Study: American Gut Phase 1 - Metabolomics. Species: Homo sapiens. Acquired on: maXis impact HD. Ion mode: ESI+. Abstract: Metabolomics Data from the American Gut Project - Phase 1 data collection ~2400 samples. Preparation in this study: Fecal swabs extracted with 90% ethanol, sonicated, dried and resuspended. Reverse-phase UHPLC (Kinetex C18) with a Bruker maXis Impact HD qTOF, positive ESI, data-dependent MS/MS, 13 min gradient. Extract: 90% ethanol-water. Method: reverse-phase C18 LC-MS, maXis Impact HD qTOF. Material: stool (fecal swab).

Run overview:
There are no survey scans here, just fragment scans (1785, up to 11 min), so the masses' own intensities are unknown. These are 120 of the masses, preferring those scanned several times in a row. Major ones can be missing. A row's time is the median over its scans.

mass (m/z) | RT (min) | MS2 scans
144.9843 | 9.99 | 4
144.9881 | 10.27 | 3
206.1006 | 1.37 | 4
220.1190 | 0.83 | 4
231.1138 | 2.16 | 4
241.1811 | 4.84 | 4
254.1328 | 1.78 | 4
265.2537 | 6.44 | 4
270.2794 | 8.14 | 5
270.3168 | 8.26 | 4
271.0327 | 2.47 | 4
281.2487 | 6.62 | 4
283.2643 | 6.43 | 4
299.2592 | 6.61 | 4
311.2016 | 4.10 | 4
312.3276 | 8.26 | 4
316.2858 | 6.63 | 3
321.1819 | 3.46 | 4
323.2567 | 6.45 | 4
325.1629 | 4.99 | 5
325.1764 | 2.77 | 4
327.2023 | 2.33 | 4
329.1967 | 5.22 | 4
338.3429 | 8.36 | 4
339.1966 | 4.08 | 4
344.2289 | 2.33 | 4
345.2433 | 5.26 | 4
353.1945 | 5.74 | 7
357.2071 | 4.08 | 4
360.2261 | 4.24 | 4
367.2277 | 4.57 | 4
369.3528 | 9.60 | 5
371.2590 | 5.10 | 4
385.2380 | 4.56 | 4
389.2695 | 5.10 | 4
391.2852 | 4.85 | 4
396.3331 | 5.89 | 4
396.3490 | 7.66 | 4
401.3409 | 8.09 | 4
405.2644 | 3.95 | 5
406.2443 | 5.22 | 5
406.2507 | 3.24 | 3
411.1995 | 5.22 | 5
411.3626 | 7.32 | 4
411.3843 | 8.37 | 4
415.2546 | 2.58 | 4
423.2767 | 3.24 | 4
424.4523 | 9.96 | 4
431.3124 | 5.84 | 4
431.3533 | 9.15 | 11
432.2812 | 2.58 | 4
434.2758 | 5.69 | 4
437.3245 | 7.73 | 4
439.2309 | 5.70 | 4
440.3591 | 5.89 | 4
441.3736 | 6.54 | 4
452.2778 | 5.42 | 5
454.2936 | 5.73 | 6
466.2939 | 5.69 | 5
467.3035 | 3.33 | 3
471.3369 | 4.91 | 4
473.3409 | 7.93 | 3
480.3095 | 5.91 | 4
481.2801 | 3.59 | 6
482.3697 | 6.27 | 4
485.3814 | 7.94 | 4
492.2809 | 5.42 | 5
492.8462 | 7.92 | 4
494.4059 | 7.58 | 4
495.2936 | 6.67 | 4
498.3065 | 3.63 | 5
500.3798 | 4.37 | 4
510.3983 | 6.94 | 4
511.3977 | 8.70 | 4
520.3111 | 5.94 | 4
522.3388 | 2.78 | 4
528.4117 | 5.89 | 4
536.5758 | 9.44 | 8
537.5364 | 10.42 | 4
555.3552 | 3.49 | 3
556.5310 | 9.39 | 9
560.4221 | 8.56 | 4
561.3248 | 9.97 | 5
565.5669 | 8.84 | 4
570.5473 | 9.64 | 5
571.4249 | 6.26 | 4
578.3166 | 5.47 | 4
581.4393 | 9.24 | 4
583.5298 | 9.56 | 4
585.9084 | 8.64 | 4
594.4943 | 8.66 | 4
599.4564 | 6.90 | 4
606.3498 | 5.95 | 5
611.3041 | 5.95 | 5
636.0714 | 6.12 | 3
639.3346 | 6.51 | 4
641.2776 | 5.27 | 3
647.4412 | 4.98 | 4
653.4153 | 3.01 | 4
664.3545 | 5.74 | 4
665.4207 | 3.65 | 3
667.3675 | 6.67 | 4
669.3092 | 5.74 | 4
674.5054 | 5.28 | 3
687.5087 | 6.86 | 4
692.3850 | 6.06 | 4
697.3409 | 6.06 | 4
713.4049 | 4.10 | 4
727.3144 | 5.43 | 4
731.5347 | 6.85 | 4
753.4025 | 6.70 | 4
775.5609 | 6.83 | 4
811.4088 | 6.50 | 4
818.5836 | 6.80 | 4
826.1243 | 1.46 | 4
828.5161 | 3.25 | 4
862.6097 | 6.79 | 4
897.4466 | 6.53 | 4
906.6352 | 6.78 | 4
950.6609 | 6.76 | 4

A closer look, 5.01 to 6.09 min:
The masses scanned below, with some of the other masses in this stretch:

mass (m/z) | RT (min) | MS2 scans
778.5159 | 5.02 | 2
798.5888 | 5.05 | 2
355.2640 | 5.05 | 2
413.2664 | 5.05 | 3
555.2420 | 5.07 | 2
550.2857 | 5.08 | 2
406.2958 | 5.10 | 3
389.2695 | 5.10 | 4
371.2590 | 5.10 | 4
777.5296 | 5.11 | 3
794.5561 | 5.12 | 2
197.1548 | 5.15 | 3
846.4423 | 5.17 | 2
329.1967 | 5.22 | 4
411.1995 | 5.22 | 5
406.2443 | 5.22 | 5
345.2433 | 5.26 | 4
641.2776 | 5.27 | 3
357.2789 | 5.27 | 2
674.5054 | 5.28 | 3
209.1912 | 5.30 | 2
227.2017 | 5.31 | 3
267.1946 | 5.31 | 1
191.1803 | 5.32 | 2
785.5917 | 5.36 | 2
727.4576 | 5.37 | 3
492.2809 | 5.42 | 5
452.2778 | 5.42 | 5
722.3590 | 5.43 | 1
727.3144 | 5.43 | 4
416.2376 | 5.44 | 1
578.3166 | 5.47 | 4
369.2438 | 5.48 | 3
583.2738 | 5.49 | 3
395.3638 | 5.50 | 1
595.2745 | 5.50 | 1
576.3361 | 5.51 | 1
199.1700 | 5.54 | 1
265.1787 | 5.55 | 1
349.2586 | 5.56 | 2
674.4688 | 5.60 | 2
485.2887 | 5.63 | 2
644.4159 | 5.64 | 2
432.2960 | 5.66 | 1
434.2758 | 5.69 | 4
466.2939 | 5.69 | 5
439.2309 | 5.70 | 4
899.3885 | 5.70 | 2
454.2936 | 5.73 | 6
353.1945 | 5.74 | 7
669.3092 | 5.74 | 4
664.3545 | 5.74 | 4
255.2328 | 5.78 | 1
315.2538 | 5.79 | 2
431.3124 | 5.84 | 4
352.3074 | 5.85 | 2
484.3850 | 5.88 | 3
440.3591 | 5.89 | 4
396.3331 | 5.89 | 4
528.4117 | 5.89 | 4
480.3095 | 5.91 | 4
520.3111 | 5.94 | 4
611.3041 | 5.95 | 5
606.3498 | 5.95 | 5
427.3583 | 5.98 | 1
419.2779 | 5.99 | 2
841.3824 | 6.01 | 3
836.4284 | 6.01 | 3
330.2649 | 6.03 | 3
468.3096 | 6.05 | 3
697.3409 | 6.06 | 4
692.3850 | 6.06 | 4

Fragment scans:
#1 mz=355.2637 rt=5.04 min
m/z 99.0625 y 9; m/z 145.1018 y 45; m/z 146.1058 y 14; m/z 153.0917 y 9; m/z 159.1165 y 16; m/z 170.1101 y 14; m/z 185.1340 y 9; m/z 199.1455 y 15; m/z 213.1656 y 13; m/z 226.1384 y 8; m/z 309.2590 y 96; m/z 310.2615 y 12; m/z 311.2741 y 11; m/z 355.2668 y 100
Composition C24H35O2+; not identified further.
Peak assignments: 355.2668 precursor | 311.2741 C23H35+ loss of CO2 | 309.2590 C23H33+ loss of CH2O2 | 213.1656 C16H21+ | 185.1340 C14H17+ | 170.1101 C13H14+• | 159.1165 C12H15+ | 153.0917 C9H13O2+ | 145.1018 C11H13+

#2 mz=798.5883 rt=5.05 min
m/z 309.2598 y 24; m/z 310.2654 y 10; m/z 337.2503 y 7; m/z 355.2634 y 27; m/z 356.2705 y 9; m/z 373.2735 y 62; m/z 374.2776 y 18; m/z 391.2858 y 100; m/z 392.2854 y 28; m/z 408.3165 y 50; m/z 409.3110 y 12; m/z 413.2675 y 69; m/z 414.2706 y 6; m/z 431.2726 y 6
Composition C48H80NO8+; not identified further. Another ion of the same compound would help confirm this.
Peak assignments: 431.2726 C33H35+ | 413.2675 C26H37O4+ | 409.3110 C28H41O2+ | 391.2858 C24H39O4+ | 373.2735 C24H37O3+ | 355.2634 C24H35O2+ | 309.2598 C23H33+

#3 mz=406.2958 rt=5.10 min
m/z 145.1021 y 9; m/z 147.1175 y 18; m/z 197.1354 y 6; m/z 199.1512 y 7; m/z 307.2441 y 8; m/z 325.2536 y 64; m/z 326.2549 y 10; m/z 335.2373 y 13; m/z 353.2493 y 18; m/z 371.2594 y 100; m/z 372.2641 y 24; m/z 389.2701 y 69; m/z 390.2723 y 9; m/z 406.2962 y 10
Composition C24H40NO4+; not identified further.
Peak assignments: 406.2962 precursor | 389.2701 C24H37O4+ loss of NH3 | 371.2594 C24H35O3+ loss of H2O + NH3 | 353.2493 C24H33O2+ loss of 2 H2O + NH3 | 335.2373 C24H31O+ | 325.2536 C23H33O+ | 307.2441 C23H31+ | 147.1175 C11H15+ | 145.1021 C11H13+

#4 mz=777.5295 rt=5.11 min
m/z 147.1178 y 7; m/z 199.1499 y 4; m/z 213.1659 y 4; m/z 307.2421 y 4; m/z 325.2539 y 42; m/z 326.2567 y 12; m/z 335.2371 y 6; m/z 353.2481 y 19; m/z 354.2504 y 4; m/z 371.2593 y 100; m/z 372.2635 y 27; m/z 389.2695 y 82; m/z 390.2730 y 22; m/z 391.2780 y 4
Composition C48H73O8+; not identified further.
Peak assignments: 389.2695 C24H37O4+ | 371.2593 C24H35O3+ | 353.2481 C24H33O2+ | 335.2371 C24H31O+ | 325.2539 C23H33O+ | 213.1659 C16H21+ | 199.1499 C15H19+ | 147.1178 C11H15+

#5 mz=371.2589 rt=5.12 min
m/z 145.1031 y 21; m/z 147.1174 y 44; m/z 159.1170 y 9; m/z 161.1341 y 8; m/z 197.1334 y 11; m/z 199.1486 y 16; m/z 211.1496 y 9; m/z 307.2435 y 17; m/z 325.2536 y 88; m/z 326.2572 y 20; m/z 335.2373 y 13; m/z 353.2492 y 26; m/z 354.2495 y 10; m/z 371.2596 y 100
Composition C24H35O3+; not identified further. Possibly formed in the source.
Peak assignments: 371.2596 precursor | 353.2492 C24H33O2+ loss of H2O | 335.2373 C24H31O+ loss of 2 H2O | 325.2536 C23H33O+ loss of CH2O2 | 307.2435 C23H31+ loss of CH2O2 + H2O | 211.1496 C16H19+ | 199.1486 C15H19+ | 197.1334 C15H17+ | 161.1341 C12H17+ | 159.1170 C12H15+ | 147.1174 C11H15+

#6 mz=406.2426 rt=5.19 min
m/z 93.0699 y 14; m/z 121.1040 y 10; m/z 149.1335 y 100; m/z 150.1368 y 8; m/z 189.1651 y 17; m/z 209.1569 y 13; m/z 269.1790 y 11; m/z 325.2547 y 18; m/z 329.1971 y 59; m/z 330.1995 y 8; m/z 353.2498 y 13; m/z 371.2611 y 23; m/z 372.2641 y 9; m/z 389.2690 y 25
Ion C19H36NO8+, likely [M+NH4]+ of C19H32O8; structure open.
Peak assignments: 329.1971 C17H29O6+ loss of C2H7NO2 | 269.1790 C18H23NO+• | 189.1651 C14H21+ | 149.1335 C11H17+ | 93.0699 C7H9+

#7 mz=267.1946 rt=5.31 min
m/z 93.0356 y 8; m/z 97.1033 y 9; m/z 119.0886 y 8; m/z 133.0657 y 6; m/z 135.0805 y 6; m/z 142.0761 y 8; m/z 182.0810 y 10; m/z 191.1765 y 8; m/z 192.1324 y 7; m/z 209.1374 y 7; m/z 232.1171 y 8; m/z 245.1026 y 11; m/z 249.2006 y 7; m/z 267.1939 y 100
Composition C14H28NaO3+; not identified further. Another ion of the same compound would help confirm this.

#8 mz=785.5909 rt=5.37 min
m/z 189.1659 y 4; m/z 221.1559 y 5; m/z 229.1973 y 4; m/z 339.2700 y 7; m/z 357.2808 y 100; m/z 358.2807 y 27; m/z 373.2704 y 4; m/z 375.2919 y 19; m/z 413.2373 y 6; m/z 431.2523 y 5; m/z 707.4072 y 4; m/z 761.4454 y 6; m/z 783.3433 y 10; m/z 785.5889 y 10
Composition C48H81O8+; not identified further. A better scan would help confirm this.
Peak assignments: 785.5889 precursor | 375.2919 C24H39O3+ | 357.2808 C24H37O2+ | 339.2700 C24H35O+ | 229.1973 C17H25+ | 221.1559 C14H21O2+

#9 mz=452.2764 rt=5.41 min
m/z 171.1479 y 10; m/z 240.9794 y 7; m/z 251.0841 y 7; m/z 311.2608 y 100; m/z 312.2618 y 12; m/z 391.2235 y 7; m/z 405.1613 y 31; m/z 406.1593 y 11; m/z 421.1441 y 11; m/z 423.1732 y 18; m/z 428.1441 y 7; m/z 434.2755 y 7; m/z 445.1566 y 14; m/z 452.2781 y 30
LPE 16:1, C21H42NO7P, [M+H]+; lysophosphatidylethanolamine by its class-specific fragments.
Peak assignments: 452.2781 precursor | 391.2235 C19H36O6P+ loss of C2H7NO | 311.2608 C19H35O3+

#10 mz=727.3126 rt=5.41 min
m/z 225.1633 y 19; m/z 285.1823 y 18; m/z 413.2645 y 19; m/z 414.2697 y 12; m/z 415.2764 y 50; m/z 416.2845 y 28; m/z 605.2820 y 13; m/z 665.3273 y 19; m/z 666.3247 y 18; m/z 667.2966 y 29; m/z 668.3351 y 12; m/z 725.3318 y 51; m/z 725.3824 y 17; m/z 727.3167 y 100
Tentative composition C33H52NaO16+. A better scan would help confirm this.

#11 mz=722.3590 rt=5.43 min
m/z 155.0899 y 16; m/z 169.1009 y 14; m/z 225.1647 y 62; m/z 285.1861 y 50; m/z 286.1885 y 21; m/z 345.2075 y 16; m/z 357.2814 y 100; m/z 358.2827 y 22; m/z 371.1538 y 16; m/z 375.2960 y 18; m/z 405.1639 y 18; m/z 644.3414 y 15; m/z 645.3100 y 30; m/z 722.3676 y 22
Tentative composition C33H56NO16+. Another ion of the same compound would help confirm this.
Peak assignments: 722.3676 precursor | 645.3100 C31H49O14+ loss of C2H7NO2 | 644.3414 C32H52O13+• | 405.1639 C14H29O13+ | 375.2960 C27H37N+• | 357.2814 C24H37O2+ | 345.2075 C21H29O4+ | 285.1861 C19H25O2+ | 225.1647 C17H21+ | 169.1009 C13H13+

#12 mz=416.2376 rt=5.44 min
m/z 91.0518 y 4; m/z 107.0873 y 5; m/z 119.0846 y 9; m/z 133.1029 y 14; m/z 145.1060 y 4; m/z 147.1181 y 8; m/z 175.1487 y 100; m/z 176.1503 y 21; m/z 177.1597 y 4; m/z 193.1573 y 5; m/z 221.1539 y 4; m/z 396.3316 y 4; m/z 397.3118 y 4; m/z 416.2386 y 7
Tentative composition C23H34N3O2S+. A better scan would help confirm this.
Peak assignments: 416.2386 precursor | 175.1487 C13H19+ | 147.1181 C11H15+
Ranked candidates for C23H33N3O2S [M+H]+: Cc1cc(C(C)(C)C)cc(C)c1CN1CCN(c2ccc(S(N)(=O)=O)cc2)CC1 0.10 | not listed 0.90

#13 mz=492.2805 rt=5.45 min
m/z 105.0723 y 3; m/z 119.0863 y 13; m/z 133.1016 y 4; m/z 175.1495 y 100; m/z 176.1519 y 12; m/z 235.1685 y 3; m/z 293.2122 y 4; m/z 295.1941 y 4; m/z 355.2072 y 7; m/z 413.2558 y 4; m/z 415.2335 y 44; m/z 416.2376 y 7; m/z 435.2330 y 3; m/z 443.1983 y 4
Ion C23H42NO10+, likely [M+NH4]+ of C23H38O10; structure open.
Peak assignments: 415.2335 C21H35O8+ loss of C2H7NO2 | 413.2558 C22H37O7+ loss of CH5NO3 | 175.1495 C13H19+ | 119.0863 C9H11+
Ranked candidates for C23H38O10 [M+NH4]+: (4,6,7,9-tetraacetyloxy-5-propyldecan-2-yl) acetate, CCCC(C(CC(C)OC(C)=O)OC(C)=O)C(OC(C)=O)C(CC(C)OC(C)=O)OC(C)=O 0.09 | CCCC(CC(CC(CC(CC(C)OC(C)=O)OC(C)=O)OC(C)=O)OC(C)=O)OC(C)=O (in silico) 0.05 | not listed 0.86

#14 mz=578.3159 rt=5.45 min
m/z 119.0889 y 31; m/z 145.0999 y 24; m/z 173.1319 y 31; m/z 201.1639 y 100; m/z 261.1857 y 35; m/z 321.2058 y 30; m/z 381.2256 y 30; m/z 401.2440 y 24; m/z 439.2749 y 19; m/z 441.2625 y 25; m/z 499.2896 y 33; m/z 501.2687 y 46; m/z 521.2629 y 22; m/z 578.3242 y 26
Tentative composition C27H48NO12+. A better scan would help confirm this.
Peak assignments: 578.3242 precursor | 521.2629 C24H41O12+ loss of C3H7N | 501.2687 C25H41O10+ loss of C2H7NO2 | 499.2896 C26H43O9+ loss of CH5NO3 | 401.2440 C20H35NO7+• | 321.2058 C19H29O4+ | 261.1857 C17H25O2+ | 201.1639 C15H21+ | 173.1319 C13H17+

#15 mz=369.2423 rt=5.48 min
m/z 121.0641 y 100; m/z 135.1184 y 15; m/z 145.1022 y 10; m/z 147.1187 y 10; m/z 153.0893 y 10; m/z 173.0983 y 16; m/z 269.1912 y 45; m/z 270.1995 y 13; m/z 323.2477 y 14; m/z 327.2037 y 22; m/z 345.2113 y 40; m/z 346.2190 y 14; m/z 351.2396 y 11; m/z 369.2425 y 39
Tentative composition C24H33O3+.

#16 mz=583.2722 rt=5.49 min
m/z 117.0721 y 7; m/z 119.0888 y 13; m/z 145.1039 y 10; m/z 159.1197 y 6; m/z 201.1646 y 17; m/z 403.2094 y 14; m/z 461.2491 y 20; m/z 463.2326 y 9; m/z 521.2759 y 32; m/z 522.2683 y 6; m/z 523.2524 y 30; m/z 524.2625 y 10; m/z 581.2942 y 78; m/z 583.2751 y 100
Tentative composition C27H44NaO12+. A better scan would help confirm this.

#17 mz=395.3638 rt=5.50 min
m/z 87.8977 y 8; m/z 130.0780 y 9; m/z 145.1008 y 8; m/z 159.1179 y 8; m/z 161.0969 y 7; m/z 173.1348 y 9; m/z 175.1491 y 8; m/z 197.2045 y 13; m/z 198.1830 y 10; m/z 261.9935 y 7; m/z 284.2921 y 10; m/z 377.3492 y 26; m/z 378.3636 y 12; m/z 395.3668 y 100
Composition C24H47N2O2+; not identified further. A better scan would help confirm this.

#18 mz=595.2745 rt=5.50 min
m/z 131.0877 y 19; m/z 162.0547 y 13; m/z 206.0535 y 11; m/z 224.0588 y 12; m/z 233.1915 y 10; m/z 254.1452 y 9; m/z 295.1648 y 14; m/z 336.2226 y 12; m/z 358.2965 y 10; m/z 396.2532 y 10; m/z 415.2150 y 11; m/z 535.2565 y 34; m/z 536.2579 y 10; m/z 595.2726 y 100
Tentative composition C28H44NaO12+.

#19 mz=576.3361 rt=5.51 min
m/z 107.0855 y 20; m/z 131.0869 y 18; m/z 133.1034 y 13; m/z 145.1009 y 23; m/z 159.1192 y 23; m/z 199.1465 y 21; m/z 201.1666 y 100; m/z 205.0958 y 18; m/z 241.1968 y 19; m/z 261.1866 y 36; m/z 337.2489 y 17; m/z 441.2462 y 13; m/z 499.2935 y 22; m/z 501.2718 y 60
Tentative composition C28H50NO11+. Another ion of the same compound would help confirm this.
Peak assignments: 501.2718 C25H41O10+ loss of C3H9NO | 499.2935 C26H43O9+ loss of C2H7NO2 | 261.1866 C17H25O2+ | 241.1968 C18H25+ | 145.1009 C11H13+ | 131.0869 C10H11+ | 107.0855 C8H11+

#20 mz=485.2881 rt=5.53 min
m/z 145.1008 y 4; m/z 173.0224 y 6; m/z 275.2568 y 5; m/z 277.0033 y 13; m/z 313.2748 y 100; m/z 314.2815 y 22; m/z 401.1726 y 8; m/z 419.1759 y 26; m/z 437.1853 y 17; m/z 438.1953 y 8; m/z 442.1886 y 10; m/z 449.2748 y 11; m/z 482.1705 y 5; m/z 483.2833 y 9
Likely the lipid LPG 16:0 (C22H45O9P, [M+H]+).
Peak assignments: 313.2748 C19H37O3+ | 173.0224 C3H10O6P+ | 145.1008 C11H13+

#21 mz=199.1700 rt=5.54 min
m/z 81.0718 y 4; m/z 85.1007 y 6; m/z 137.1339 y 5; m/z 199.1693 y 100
Ion C12H23O2+, likely [M+H]+ of C12H22O2; structure open.
Peak assignments: 199.1693 precursor | 137.1339 C10H17+ loss of C2H6O2 | 85.1007 C6H13+
Ranked candidates for C12H22O2 [M+H]+: CC1(C)C2CCC1(C)C(OCCO)C2 0.14 | Vinyl decanoate, C=COC(=O)CCCCCCCCC 0.07 | not listed 0.79

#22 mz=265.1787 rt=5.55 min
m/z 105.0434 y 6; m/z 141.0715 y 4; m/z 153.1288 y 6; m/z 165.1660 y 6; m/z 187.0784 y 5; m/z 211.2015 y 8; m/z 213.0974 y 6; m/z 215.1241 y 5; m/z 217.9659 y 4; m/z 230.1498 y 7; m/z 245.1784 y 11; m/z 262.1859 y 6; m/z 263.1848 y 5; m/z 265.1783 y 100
Composition C14H26NaO3+; not identified further. Another ion of the same compound would help confirm this.

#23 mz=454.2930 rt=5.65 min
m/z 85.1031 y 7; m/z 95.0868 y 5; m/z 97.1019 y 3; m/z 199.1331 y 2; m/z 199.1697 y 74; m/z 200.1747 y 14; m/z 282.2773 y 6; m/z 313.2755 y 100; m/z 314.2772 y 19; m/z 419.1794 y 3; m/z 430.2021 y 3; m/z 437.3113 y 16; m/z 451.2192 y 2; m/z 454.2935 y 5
Lipid: LPE 16:0 (C21H44NO7P, [M+H]+).
Peak assignments: 454.2935 precursor | 313.2755 C19H37O3+ | 199.1697 C12H23O2+ | 95.0868 C7H11+

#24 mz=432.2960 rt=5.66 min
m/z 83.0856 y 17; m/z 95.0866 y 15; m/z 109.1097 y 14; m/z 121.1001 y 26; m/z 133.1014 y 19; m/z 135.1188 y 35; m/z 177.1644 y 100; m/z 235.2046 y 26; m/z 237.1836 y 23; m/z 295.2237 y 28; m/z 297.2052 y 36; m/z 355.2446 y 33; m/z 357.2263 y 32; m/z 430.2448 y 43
Tentative composition C20H43NNaO7+. Another ion of the same compound would help confirm this.
Peak assignments: 357.2263 C17H34NaO6+ loss of C3H9NO | 355.2446 C18H36NaO5+ loss of C2H7NO2 | 295.2237 C16H32NaO3+ | 237.1836 C13H26NaO2+ | 235.2046 C14H28NaO+ | 177.1644 C13H21+ | 95.0866 C7H11+ | 83.0856 C6H11+

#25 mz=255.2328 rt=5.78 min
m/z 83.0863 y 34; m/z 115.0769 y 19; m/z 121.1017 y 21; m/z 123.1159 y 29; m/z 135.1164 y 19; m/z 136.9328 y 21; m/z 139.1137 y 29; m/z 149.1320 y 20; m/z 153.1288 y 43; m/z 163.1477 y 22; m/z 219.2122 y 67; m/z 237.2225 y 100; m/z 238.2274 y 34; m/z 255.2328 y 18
Composition C16H31O2+; not identified further.
Peak assignments: 255.2328 precursor | 237.2225 C16H29O+ loss of H2O | 219.2122 C16H27+ loss of 2 H2O | 153.1288 C10H17O+ | 135.1164 C10H15+ | 121.1017 C9H13+ | 115.0769 C6H11O2+ | 83.0863 C6H11+

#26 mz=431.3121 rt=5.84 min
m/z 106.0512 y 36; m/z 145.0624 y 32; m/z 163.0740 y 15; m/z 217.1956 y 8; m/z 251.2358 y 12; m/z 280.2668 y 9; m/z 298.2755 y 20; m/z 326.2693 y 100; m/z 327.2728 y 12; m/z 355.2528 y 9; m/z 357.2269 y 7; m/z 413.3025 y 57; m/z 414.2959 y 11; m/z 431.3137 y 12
Ion C22H43N2O6+, likely [M+H]+ of C22H42N2O6; structure open. Class: Carboxylic acids and derivatives.
Peak assignments: 431.3137 precursor | 413.3025 C22H41N2O5+ loss of H2O | 357.2269 C19H33O6+ loss of C3H10N2 | 326.2693 C19H36NO3+ | 298.2755 C18H36NO2+ | 217.1956 C16H25+ | 145.0624 C5H9N2O3+ | 106.0512 C3H8NO3+
Ranked candidates for C22H42N2O6 [M+H]+: N-3-hydroxy-13-methyl-hexadecanoyl glycyl-serine, CC(C)CCCCCCCCCCCC(O)CC(=O)NCC(=O)NC(CO)C(=O)O 0.46 | CCCCCCCCCCCCCCC(O)CC(=O)NCC(=O)NC(CO)C(=O)O (in silico) 0.04 | not listed 0.50

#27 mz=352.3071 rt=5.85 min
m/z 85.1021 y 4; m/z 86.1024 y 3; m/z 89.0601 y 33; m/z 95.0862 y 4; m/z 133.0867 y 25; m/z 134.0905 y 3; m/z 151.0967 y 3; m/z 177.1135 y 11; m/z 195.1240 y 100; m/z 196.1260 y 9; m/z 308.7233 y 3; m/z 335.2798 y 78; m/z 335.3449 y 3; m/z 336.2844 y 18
Ion C18H42NO5+, likely [M+NH4]+ of C18H38O5; structure open.
Peak assignments: 335.2798 C18H39O5+ loss of NH3 | 195.1240 C8H19O5+
Ranked candidates for C18H38O5 [M+NH4]+: 2-[2-[2-(2-decoxyethoxy)ethoxy]ethoxy]ethanol, CCCCCCCCCCOCCOCCOCCOCCO 0.49 | 2-[2-[2-[2-(2-methylnonoxy)ethoxy]ethoxy]ethoxy]ethanol, CCCCCCCC(C)COCCOCCOCCOCCO 0.06 | 2-[2-[2-[2-(8-methylnonoxy)ethoxy]ethoxy]ethoxy]ethanol, CC(C)CCCCCCCOCCOCCOCCOCCO 0.06 | 2-[2-[2-[2-(2-propylheptoxy)ethoxy]ethoxy]ethoxy]ethanol, CCCCCC(CCC)COCCOCCOCCOCCO 0.04 | not listed 0.35

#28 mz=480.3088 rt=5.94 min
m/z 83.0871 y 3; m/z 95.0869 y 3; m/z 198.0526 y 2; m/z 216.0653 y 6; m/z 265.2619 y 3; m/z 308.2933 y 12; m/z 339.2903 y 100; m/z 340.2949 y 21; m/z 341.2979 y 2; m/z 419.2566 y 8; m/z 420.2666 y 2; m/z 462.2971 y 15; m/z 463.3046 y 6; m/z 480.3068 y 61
Fragments are those of a lysophosphatidylethanolamine. Mass fits LPE 18:1, C23H46NO7P, as [M+H]+.
Peak assignments: 480.3068 precursor | 462.2971 C23H45NO6P+ loss of H2O | 419.2566 C21H40O6P+ loss of C2H7NO | 339.2903 C21H39O3+

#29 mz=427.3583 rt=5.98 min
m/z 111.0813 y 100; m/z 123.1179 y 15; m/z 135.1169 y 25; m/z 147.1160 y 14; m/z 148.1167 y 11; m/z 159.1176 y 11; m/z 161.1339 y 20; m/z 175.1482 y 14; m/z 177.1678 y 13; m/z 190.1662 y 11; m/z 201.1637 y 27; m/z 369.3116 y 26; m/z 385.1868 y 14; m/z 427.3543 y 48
Composition C29H47O2+; not identified further.
Peak assignments: 427.3543 precursor | 201.1637 C15H21+ | 175.1482 C13H19+ | 161.1339 C12H17+ | 159.1176 C12H15+ | 135.1169 C10H15+ | 123.1179 C9H15+ | 111.0813 C7H11O+
Ranked candidates for C29H46O2 [M+H]+: (3beta,23E)-3-Hydroxy-27-norcycloart-23-en-25-one, CC(=O)C=CCC(C)C1CCC2(C)C3CCC4C(C)(C)C(O)CCC45CC35CCC12C 0.14 | CC1=C2CCC3(C)C(CCC4C5C(C(C)C)CCC5(CO)CCC43C)C2(C)CCC1=O 0.10 | COC1CC2C3CCC(C(C)C(=O)C=C(C)C(C)C)C3(C)CCC2C2(C)CCC3CC312 0.05 | 3b-acetoxycholest-5,24-diene, CC(=O)OC1CCC2(C)C(=CCC3C2CCC2(C)C(C(C)CCC=C(C)C)CCC32)C1 0.05 | not listed 0.66

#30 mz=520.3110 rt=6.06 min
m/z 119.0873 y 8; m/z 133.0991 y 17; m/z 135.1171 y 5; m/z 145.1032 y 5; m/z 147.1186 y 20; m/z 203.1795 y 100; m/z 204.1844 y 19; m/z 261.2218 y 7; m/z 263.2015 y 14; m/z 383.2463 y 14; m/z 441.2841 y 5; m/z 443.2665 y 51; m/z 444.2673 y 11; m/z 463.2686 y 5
Tentative composition C25H46NO10+.
Peak assignments: 443.2665 C23H39O8+ loss of C2H7NO2 | 441.2841 C24H41O7+ loss of CH5NO3 | 383.2463 C21H35O6+ | 263.2015 C17H27O2+ | 261.2218 C18H29O+ | 203.1795 C15H23+ | 135.1171 C10H15+

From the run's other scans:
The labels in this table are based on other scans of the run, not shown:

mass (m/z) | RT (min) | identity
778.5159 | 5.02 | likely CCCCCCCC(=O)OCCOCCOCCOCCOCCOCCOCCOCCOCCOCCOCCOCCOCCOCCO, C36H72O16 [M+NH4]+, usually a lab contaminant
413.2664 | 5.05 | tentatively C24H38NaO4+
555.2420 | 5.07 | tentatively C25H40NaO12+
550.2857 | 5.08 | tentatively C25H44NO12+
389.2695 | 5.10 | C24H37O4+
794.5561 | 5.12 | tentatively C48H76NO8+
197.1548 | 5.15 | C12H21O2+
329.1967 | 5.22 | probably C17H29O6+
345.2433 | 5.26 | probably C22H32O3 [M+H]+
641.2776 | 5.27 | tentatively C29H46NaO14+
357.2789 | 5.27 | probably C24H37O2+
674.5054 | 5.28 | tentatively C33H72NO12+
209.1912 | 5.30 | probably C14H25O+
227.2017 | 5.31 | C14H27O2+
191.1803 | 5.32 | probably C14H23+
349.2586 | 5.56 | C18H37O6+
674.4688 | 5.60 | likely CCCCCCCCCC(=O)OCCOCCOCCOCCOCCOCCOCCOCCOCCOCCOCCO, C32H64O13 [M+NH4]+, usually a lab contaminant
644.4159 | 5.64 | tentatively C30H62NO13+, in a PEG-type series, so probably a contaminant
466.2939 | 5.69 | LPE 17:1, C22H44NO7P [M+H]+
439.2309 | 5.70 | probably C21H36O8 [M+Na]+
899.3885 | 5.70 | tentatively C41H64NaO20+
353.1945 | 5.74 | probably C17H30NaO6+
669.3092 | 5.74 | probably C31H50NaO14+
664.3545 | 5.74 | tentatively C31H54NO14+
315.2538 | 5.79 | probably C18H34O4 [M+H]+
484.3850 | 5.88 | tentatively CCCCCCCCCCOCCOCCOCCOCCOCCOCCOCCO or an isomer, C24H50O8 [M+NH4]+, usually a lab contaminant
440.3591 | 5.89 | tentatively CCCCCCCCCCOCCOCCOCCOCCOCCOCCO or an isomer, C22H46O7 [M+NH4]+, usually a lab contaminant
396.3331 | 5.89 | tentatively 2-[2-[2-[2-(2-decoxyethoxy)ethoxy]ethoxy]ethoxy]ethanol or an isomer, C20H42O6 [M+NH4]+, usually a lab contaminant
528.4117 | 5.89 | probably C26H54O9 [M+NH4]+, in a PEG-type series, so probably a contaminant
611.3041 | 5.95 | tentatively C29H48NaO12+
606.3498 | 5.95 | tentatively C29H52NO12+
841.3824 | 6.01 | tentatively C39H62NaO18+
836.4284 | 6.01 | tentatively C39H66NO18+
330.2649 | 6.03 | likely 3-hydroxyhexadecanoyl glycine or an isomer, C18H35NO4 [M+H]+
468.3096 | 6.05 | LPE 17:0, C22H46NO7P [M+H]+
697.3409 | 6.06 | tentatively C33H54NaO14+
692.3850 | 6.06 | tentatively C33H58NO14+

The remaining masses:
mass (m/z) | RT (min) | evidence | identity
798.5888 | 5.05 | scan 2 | probably C48H80NO8+
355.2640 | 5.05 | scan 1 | C24H35O2+
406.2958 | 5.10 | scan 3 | C24H40NO4+
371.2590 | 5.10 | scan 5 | C24H35O3+
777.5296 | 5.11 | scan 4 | C48H73O8+
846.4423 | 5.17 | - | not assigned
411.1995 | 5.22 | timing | probably [M+Na]+ of the molecule that gives 406.2443 (C19H32O8)
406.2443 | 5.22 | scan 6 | probably C19H32O8 [M+NH4]+
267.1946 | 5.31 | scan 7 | probably C14H28NaO3+
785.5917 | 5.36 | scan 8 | probably C48H81O8+
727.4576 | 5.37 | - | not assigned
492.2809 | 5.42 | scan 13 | probably C23H38O10 [M+NH4]+
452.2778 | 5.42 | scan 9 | LPE 16:1, C21H42NO7P [M+H]+
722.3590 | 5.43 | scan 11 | tentatively C33H56NO16+
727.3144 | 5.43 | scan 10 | tentatively C33H52NaO16+
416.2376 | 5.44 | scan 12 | tentatively C23H34N3O2S+
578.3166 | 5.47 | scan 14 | tentatively C27H48NO12+
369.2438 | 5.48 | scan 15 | tentatively C24H33O3+
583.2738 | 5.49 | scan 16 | tentatively C27H44NaO12+
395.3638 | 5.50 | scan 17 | probably C24H47N2O2+
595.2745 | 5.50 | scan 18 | tentatively C28H44NaO12+
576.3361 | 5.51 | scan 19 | tentatively C28H50NO11+
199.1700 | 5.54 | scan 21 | probably C12H22O2 [M+H]+
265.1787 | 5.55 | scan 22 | probably C14H26NaO3+
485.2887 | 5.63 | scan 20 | likely LPG 16:0, C22H45O9P [M+H]+
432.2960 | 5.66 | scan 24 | tentatively C20H43NNaO7+
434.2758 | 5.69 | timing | probably [M+NH4]+ of the molecule that gives 439.2309 (C21H36O8)
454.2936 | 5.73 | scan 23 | LPE 16:0, C21H44NO7P [M+H]+
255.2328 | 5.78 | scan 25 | C16H31O2+
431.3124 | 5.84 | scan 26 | probably C22H42N2O6 [M+H]+
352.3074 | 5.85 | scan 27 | probably C18H38O5 [M+NH4]+, in a PEG-type series, so probably a contaminant
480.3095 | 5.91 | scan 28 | LPE 18:1, C23H46NO7P [M+H]+
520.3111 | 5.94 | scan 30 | tentatively C25H46NO10+
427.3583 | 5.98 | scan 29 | C29H47O2+
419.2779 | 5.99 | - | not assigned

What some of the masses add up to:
- At 5.22 min, 2 masses probably come from one molecule, C19H32O8: 406.2443 [M+NH4]+ and 411.1995 [M+Na]+.
- At 5.70 min, 2 masses probably come from one molecule, C21H36O8: 439.2309 [M+Na]+ and 434.2758 [M+NH4]+.